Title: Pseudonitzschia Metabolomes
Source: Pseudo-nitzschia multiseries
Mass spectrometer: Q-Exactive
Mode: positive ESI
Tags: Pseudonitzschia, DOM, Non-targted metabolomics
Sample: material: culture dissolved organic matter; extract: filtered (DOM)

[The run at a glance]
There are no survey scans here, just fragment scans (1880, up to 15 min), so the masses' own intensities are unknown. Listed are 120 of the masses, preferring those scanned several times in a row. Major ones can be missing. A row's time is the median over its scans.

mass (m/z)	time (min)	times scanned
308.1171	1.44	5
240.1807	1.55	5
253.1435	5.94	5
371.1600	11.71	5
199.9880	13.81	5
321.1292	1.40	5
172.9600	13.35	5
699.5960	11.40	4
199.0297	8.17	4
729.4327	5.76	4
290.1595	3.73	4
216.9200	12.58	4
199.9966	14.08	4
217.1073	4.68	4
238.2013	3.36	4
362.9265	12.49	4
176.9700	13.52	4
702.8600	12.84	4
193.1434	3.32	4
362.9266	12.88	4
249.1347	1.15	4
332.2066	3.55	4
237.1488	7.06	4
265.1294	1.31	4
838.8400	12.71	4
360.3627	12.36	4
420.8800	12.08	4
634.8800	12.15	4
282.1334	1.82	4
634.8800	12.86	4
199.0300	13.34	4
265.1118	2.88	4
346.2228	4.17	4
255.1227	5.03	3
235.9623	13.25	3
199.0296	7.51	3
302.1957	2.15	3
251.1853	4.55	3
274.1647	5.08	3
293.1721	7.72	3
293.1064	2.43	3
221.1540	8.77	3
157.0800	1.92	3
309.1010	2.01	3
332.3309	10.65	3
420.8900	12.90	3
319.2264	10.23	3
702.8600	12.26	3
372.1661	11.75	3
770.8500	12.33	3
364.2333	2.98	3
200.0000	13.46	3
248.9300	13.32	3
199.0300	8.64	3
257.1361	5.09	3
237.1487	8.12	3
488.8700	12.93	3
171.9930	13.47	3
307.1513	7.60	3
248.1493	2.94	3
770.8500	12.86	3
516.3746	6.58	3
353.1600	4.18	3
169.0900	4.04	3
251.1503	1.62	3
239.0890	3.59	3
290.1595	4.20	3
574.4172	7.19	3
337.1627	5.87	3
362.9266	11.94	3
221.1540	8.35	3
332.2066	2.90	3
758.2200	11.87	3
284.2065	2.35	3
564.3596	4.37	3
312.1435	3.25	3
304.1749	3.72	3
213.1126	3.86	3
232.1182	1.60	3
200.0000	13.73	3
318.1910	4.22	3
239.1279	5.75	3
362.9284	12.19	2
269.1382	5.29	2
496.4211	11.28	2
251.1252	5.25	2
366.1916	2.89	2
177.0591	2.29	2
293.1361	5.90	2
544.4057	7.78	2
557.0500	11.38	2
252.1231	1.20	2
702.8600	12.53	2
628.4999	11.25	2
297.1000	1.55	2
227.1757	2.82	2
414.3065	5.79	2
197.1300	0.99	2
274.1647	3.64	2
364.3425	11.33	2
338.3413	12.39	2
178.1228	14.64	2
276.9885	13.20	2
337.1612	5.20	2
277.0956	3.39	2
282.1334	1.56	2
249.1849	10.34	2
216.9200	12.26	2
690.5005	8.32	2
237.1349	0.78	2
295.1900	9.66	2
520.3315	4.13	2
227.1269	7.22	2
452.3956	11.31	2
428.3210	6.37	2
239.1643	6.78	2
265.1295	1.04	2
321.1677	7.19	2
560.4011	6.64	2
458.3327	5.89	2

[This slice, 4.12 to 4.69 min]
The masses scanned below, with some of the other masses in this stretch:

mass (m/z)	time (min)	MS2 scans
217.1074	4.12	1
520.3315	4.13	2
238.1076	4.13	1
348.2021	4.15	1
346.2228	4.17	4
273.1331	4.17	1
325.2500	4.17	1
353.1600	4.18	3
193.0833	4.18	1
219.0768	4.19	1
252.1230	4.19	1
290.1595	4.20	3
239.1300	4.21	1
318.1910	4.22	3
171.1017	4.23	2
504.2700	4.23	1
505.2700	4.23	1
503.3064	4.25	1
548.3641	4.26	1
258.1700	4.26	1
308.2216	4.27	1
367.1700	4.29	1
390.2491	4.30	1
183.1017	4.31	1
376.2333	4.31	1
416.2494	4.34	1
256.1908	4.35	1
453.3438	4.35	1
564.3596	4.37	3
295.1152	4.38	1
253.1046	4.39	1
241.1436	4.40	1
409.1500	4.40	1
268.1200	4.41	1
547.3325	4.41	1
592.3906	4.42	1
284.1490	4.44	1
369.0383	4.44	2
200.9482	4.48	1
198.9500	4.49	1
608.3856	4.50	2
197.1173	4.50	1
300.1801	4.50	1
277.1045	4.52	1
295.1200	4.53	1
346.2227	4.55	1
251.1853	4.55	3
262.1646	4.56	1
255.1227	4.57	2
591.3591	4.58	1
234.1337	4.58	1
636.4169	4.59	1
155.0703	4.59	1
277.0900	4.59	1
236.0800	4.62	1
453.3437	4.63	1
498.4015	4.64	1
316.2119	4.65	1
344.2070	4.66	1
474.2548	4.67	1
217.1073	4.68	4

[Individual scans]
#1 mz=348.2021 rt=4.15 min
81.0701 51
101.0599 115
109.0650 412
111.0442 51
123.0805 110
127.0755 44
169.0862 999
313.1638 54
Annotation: Likely formula C16H26O7 ([M+NH4]+, ion C16H30NO7+).
Peak assignments: 81.0701: C6H9+; 101.0599: C5H9O2+; 109.0650: C7H9O+; 111.0442: C6H7O2+; 123.0805: C8H11O+; 127.0755: C7H11O2+; 169.0862: C9H13O3+; 313.1638: C16H25O6+ (loss of H2O + NH3)

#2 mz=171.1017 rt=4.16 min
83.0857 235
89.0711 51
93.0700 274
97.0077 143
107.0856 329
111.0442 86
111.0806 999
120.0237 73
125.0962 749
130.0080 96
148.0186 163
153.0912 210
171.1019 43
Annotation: Likely formula C9H14O3 ([M+H]+, ion C9H15O3+).
Peak assignments: 83.0857: C6H11+ (loss of C3H4O3); 93.0700: C7H9+ (loss of C2H6O3); 107.0856: C8H11+ (loss of CH2O2 + H2O); 111.0442: C6H7O2+ (loss of C3H8O); 111.0806: C7H11O+ (loss of C2H4O2); 125.0962: C8H13O+ (loss of CH2O2); 153.0912: C9H13O2+ (loss of H2O); 171.1019: precursor

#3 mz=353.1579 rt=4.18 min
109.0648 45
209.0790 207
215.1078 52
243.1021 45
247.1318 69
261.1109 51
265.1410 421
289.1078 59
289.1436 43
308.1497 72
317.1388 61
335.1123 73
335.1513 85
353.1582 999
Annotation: Ion formula C18H25O7+; adduct and structure open. A better scan would help confirm this.

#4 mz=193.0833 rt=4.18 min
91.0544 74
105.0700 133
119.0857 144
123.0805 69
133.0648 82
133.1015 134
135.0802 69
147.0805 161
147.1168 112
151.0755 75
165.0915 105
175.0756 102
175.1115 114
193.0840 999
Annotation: Appears at about the same time as scan 2, and the two masses fit one molecule, C9H14O3, as [M+H]+ there and [M+Na]+ here. That would make the ion C9H14NaO3+.
Peak assignments: 91.0544: C7H7+; 105.0700: C8H9+; 119.0857: C9H11+; 123.0805: C8H11O+ (loss of CH3NaO2); 133.0648: C9H9O+; 135.0802: C9H11O+; 151.0755: C9H11O2+; 193.0840: precursor

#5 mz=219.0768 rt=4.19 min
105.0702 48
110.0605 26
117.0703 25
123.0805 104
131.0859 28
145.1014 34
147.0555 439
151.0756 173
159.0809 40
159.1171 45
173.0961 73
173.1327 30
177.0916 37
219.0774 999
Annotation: Tentatively O=C(O)CCn1cnc2ccccc2c1=O or a related isomer (C11H10N2O3, [M+H]+). Class: Diazanaphthalenes.
Peak assignments: 105.0702: C8H9+; 110.0605: C6H8NO+; 117.0703: C9H9+; 123.0805: C8H11O+ (loss of C3N2O2); 131.0859: C10H11+ (loss of CN2O3); 147.0555: C8H7N2O+ (loss of C3H4O2); 151.0756: C9H11O2+ (loss of C2N2O); 219.0774: precursor
Possible structures for C11H10N2O3 [M+H]+ (probability): O=C(O)CCn1cnc2ccccc2c1=O (12%); other (88%)

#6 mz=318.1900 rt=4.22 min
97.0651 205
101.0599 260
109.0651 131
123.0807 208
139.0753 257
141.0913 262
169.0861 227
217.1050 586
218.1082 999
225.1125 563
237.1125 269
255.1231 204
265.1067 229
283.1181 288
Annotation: Likely formula C15H24O6 ([M+NH4]+, ion C15H28NO6+). A better scan would help confirm this.
Peak assignments: 97.0651: C6H9O+; 101.0599: C5H9O2+; 109.0651: C7H9O+; 123.0807: C8H11O+; 139.0753: C8H11O2+; 141.0913: C8H13O2+; 169.0861: C9H13O3+; 225.1125: C12H17O4+; 237.1125: C13H17O4+; 255.1231: C13H19O5+

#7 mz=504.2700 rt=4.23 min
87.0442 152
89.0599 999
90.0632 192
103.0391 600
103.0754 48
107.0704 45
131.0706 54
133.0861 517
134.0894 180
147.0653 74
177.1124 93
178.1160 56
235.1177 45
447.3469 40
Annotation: Ranked ion formulas (unconfirmed): C26H38N3O7+ 0.16. Low-mass fragments fit 133.0861 C6H13O3+, 131.0706 C6H11O3+, 103.0391 C4H7O3+, 89.0599 C4H9O2+, 87.0442 C4H7O2+.

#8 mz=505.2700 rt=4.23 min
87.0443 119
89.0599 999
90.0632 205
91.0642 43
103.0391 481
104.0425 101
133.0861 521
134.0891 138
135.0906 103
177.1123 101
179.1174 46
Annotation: Low-mass fragments fit 133.0861 C6H13O3+, 103.0391 C4H7O3+, 89.0599 C4H9O2+, 87.0443 C4H7O2+.

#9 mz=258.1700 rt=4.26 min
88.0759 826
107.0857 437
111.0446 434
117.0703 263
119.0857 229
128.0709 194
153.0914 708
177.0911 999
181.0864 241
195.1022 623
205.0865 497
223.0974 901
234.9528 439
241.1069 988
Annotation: Best ion formula, uncertain: C13H24NO4+. This ion alone may not settle the call.
Peak assignments: 107.0857: C8H11+; 111.0446: C6H7O2+; 117.0703: C9H9+; 119.0857: C9H11+; 153.0914: C9H13O2+; 177.0911: C11H13O2+; 181.0864: C10H13O3+; 195.1022: C11H15O3+

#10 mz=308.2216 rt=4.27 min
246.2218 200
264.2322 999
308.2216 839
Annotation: Best ion formula, uncertain: C18H30NO3+.
Peak assignments: 246.2218: C17H28N+ (loss of CH2O3); 264.2322: C17H30NO+ (loss of CO2); 308.2216: precursor

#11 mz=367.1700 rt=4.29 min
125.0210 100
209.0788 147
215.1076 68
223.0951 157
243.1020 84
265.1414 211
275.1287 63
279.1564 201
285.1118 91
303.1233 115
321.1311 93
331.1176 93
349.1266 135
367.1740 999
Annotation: Unknown.

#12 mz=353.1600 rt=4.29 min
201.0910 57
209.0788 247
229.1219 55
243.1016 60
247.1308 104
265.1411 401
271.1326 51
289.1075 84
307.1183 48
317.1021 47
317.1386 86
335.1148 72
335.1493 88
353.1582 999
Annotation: Ion formula C18H25O7+; adduct and structure open. A better scan would help confirm this.

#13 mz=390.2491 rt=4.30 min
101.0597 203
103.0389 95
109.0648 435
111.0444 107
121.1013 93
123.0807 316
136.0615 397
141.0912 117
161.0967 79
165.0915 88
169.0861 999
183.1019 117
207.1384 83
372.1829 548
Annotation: Best ion formula, uncertain: C19H36NO7+.
Peak assignments: 101.0597: C5H9O2+; 103.0389: C4H7O3+; 109.0648: C7H9O+; 111.0444: C6H7O2+; 121.1013: C9H13+; 123.0807: C8H11O+; 141.0912: C8H13O2+; 161.0967: C11H13O+; 165.0915: C10H13O2+; 169.0861: C9H13O3+; 183.1019: C10H15O3+; 207.1384: C13H19O2+

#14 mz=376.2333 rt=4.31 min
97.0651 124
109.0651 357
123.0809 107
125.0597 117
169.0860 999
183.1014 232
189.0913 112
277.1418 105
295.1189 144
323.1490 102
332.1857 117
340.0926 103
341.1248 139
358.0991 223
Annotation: Best ion formula, uncertain: C18H34NO7+. A better scan would help confirm this.
Peak assignments: 97.0651: C6H9O+; 109.0651: C7H9O+; 123.0809: C8H11O+; 125.0597: C7H9O2+; 169.0860: C9H13O3+; 183.1014: C10H15O3+; 189.0913: C12H13O2+

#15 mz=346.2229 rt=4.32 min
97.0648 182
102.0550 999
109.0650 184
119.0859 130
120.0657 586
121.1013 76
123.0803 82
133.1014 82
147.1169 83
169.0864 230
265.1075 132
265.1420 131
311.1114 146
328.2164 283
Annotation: Ranked ion formulas (unconfirmed): C17H32NO6+ 0.23. Low-mass fragments fit 133.1014 C10H13+, 121.1013 C9H13+, 120.0657 C4H10NO3+, 119.0859 C9H11+, 109.0650 C7H9O+, 102.0550 C4H8NO2+, 97.0648 C6H9O+.

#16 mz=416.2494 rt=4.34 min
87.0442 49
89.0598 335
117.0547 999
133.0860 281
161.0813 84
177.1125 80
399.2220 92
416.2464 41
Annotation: Tentatively COC(=O)COCCOCCOCCOCCOCCOCCOCCO or a related isomer (C17H34O10, [M+NH4]+). Class: Carboxylic acids and derivatives.
Peak assignments: 87.0442: C4H7O2+; 89.0598: C4H9O2+; 117.0547: C5H9O3+; 133.0860: C6H13O3+; 161.0813: C7H13O4+; 177.1125: C8H17O4+; 399.2220: C17H35O10+ (loss of NH3); 416.2464: precursor
Possible structures for C17H34O10 [M+NH4]+ (probability): COC(=O)COCCOCCOCCOCCOCCOCCOCCO (38%); other (62%)

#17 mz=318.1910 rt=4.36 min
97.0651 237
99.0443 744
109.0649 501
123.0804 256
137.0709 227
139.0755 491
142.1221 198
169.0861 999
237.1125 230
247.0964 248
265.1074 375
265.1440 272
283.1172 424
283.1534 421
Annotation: Likely formula C15H24O6 ([M+NH4]+, ion C15H28NO6+). A better scan would help confirm this.
Peak assignments: 97.0651: C6H9O+; 99.0443: C5H7O2+; 109.0649: C7H9O+; 123.0804: C8H11O+; 139.0755: C8H11O2+; 169.0861: C9H13O3+; 237.1125: C13H17O4+; 265.1440: C15H21O4+ (loss of 2 H2O + NH3); 283.1534: C15H23O5+ (loss of H2O + NH3)

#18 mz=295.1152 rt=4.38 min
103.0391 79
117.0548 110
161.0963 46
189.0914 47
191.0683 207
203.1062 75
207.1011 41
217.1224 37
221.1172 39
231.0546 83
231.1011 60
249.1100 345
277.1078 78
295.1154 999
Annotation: Best ion formula, uncertain: C13H20NaO6+. This ion alone may not settle the call.
Peak assignments: 103.0391: C4H7O3+; 117.0548: C5H9O3+; 161.0963: C11H13O+; 189.0914: C12H13O2+; 191.0683: C9H12NaO3+; 203.1062: C13H15O2+; 207.1011: C12H15O3+; 221.1172: C13H17O3+; 249.1100: C12H18NaO4+ (loss of CH2O2); 295.1154: precursor

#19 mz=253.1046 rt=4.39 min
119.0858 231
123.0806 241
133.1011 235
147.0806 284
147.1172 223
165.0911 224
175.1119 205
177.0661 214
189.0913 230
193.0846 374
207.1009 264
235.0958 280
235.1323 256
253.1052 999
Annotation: Best ion formula, uncertain: C11H18NaO5+.
Peak assignments: 119.0858: C9H11+; 123.0806: C8H11O+; 133.1011: C10H13+; 147.0806: C10H11O+; 165.0911: C10H13O2+; 193.0846: C9H14NaO3+ (loss of C2H4O2); 253.1052: precursor

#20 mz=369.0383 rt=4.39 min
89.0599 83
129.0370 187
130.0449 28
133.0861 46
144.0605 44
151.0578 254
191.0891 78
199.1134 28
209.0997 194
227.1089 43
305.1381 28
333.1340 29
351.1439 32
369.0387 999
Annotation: Ranked ion formulas (unconfirmed): C16H18O4PS2+ 0.29. Low-mass fragments fit 133.0861 C6H13O3+, 89.0599 C4H9O2+.

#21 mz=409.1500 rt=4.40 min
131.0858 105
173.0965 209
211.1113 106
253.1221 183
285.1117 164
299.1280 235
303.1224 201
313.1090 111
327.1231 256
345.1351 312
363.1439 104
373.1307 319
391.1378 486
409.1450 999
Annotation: Neutral losses: CH2O2 to 363.1439, CH2O2 + H2O to 345.1351. Low-mass fragments fit 131.0858 C10H11+.

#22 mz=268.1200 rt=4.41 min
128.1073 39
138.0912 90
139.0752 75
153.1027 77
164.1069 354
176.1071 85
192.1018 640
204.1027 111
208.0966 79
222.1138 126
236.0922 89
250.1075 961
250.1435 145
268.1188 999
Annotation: Best ion formula, uncertain: C13H18NO5+.
Peak assignments: 128.1073: C7H14NO+; 138.0912: C8H12NO+; 139.0752: C8H11O2+; 164.1069: C10H14NO+; 176.1071: C11H14NO+ (loss of C2H4O4); 192.1018: C11H14NO2+ (loss of C2H4O3); 204.1027: C12H14NO2+ (loss of CH2O2 + H2O); 208.0966: C11H14NO3+ (loss of C2H4O2); 236.0922: C12H14NO4+ (loss of CH4O); 250.1075: C13H16NO4+ (loss of H2O); 268.1188: precursor

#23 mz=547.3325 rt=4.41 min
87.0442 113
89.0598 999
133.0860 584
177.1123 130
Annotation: [M+H]+ of C24H50O13, probably dodecaethylene glycol, OCCOCCOCCOCCOCCOCCOCCOCCOCCOCCOCCOCCO. Class: Organooxygen compounds.
Peak assignments: 87.0442: C4H7O2+; 89.0598: C4H9O2+ from *CCOCCO; 133.0860: C6H13O3+ from *CCOCCOCCO; 177.1123: C8H17O4+ from *CCOCCOCCOCCO
Possible structures for C24H50O13 [M+H]+ (probability): dodecaethylene glycol, OCCOCCOCCOCCOCCOCCOCCOCCOCCOCCOCCOCCO (84%); other (16%)

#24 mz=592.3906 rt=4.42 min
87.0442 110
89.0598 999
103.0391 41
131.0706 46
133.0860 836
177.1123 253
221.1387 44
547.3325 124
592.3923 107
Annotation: Tentatively OCCOCCOCCOCCOCCOCCCCOCCOCCOCCOCCOCCOCCO or a related isomer (C26H54O13, [M+NH4]+). Class: Organooxygen compounds.
Peak assignments: 87.0442: C4H7O2+; 89.0598: C4H9O2+; 103.0391: C4H7O3+; 131.0706: C6H11O3+; 133.0860: C6H13O3+; 177.1123: C8H17O4+; 221.1387: C10H21O5+; 547.3325: C24H51O13+ (loss of C2H7N); 592.3923: precursor

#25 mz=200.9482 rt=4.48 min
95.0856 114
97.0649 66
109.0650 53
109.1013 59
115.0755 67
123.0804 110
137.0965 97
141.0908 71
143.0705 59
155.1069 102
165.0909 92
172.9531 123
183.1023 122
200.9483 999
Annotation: Neutral losses: CO to 172.9531.

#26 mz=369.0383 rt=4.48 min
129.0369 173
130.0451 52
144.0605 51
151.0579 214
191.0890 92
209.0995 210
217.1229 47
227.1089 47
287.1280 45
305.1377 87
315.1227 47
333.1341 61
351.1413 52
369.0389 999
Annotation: Ranked ion formulas (unconfirmed): C16H18O4PS2+ 0.15; C17H18ClO3S2+ 0.15.

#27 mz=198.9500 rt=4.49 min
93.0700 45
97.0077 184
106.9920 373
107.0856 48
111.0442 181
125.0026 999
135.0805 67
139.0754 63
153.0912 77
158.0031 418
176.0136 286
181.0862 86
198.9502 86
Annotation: Unknown.

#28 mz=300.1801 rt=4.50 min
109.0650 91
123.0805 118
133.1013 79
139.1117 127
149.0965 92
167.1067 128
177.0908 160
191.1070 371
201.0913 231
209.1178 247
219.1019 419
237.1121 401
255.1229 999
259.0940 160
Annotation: Best ion formula, uncertain: C15H26NO5+. This ion alone may not settle the call.
Peak assignments: 109.0650: C7H9O+; 123.0805: C8H11O+; 133.1013: C10H13+; 139.1117: C9H15O+; 149.0965: C10H13O+; 167.1067: C10H15O2+; 191.1070: C12H15O2+; 201.0913: C13H13O2+; 209.1178: C12H17O3+ (loss of C3H9NO2); 219.1019: C13H15O3+; 237.1121: C13H17O4+; 255.1229: C13H19O5+ (loss of C2H7N)

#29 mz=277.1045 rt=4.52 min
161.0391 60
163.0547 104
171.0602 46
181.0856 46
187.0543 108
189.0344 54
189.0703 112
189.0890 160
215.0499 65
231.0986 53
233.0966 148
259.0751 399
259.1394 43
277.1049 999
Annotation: Best ion formula, uncertain: C13H18NaO5+. A better scan would help confirm this.

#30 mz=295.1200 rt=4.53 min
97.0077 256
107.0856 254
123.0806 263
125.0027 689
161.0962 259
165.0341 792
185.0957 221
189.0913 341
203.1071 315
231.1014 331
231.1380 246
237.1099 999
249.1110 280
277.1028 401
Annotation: Low-mass fragments fit 123.0806 C8H11O+, 107.0856 C8H11+.

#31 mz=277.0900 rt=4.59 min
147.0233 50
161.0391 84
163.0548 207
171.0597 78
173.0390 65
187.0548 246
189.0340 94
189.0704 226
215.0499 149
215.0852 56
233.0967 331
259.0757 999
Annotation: Reads as calcium adduct ion (CaC17H17O+).

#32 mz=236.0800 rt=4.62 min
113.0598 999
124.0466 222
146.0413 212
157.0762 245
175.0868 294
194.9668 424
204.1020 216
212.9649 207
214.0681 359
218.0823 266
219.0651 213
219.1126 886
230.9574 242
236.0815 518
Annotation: Low-mass fragments fit 157.0762 C10H9N2+, 113.0598 C6H9O2+.

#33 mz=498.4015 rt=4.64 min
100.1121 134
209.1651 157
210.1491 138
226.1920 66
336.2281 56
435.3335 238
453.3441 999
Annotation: Best ion formula, uncertain: C25H56NO8+. The call may need more than this one scan.
Peak assignments: 210.1491: C12H20NO2+; 435.3335: C23H47O7+; 453.3441: C23H49O8+ (loss of C2H7N)
Possible structures for C25H52O8 [M+NH4]+ (probability): CCCCCCCCCCCOCCOCCOCCOCCOCCOCCOCCO (35%); other (65%)

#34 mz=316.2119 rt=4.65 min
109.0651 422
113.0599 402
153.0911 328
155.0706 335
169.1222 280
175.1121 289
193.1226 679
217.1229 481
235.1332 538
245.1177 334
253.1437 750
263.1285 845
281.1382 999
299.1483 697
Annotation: Best ion formula, uncertain: C16H30NO5+. This ion alone may not settle the call.
Peak assignments: 109.0651: C7H9O+; 113.0599: C6H9O2+; 153.0911: C9H13O2+; 155.0706: C8H11O3+; 169.1222: C10H17O2+; 217.1229: C14H17O2+; 235.1332: C14H19O3+; 253.1437: C14H21O4+

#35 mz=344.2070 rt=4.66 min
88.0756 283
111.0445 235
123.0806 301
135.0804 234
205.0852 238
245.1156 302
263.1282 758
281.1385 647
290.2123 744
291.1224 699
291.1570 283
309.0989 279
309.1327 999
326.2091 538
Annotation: Best ion formula, uncertain: C17H30NO6+. The call may need more than this one scan.

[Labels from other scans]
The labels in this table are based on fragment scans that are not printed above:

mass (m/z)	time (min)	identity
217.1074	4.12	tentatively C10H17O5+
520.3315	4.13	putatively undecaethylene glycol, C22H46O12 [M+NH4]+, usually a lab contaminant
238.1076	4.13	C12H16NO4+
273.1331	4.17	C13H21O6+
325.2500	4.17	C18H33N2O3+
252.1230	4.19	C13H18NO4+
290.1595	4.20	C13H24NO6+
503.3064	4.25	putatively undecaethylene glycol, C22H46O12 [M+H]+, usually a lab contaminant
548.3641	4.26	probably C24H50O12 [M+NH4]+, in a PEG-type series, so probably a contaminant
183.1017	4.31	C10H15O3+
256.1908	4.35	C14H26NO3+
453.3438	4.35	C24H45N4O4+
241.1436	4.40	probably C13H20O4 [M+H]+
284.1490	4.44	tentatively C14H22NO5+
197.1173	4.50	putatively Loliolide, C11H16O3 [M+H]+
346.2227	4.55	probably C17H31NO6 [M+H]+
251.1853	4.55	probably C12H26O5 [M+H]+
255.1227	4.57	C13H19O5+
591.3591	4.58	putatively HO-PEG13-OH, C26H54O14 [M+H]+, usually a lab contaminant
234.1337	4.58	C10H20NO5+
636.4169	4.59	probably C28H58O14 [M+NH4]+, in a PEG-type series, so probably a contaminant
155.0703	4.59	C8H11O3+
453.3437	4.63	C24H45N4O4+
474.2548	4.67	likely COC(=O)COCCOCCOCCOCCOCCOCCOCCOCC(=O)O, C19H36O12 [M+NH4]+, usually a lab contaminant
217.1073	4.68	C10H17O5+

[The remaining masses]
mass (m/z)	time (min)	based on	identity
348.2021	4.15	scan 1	probably C16H26O7 [M+NH4]+
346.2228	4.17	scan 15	unknown
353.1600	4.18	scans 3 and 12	probably C18H25O7+
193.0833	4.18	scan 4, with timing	probably [M+Na]+ of the molecule that gives 171.1017 (C9H14O3)
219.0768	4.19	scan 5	tentatively O=C(O)CCn1cnc2ccccc2c1=O or an isomer, C11H10N2O3 [M+H]+
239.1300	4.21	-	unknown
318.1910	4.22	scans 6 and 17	probably C15H24O6 [M+NH4]+
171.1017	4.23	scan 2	probably C9H14O3 [M+H]+
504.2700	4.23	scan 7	unknown
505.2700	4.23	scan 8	unknown
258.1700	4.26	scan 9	tentatively C13H24NO4+
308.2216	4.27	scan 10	tentatively C18H30NO3+
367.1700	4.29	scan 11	unknown
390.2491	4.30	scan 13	tentatively C19H36NO7+
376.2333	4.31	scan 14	tentatively C18H34NO7+
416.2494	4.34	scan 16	tentatively COC(=O)COCCOCCOCCOCCOCCOCCOCCO or an isomer, C17H34O10 [M+NH4]+, usually a lab contaminant
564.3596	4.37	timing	probably [M+NH4]+ of the molecule that gives 547.3325 (likely dodecaethylene glycol), usually a lab contaminant
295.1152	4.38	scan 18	tentatively C13H20NaO6+
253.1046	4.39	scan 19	tentatively C11H18NaO5+
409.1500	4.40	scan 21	unknown
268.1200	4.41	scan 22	tentatively C13H18NO5+
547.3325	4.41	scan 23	likely dodecaethylene glycol, C24H50O13 [M+H]+, usually a lab contaminant
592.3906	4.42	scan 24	tentatively OCCOCCOCCOCCOCCOCCCCOCCOCCOCCOCCOCCOCCO or an isomer, C26H54O13 [M+NH4]+, usually a lab contaminant
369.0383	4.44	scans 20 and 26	unknown
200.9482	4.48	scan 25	unknown
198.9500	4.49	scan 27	unknown
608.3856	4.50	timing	probably [M+NH4]+ of the molecule that gives 591.3591 (putatively HO-PEG13-OH), usually a lab contaminant
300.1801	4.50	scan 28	tentatively C15H26NO5+
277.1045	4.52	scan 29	tentatively C13H18NaO5+
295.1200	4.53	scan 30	unknown
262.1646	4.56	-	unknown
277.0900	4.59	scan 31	probably a calcium adduct ion
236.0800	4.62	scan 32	unknown
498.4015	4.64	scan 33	tentatively C25H56NO8+
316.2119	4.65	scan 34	tentatively C16H30NO5+
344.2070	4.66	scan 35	tentatively C17H30NO6+

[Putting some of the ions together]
- At 4.23 min, 2 masses probably come from one molecule, C9H14O3: 171.1017 [M+H]+ and 193.0833 [M+Na]+.
- At 4.41 min, 2 masses probably come from one molecule, likely dodecaethylene glycol (C24H50O13), usually a lab contaminant: 547.3325 [M+H]+ and 564.3596 [M+NH4]+.
- At 4.58 min, 2 masses probably come from one molecule, putatively HO-PEG13-OH (C26H54O14), usually a lab contaminant: 591.3591 [M+H]+ and 608.3856 [M+NH4]+.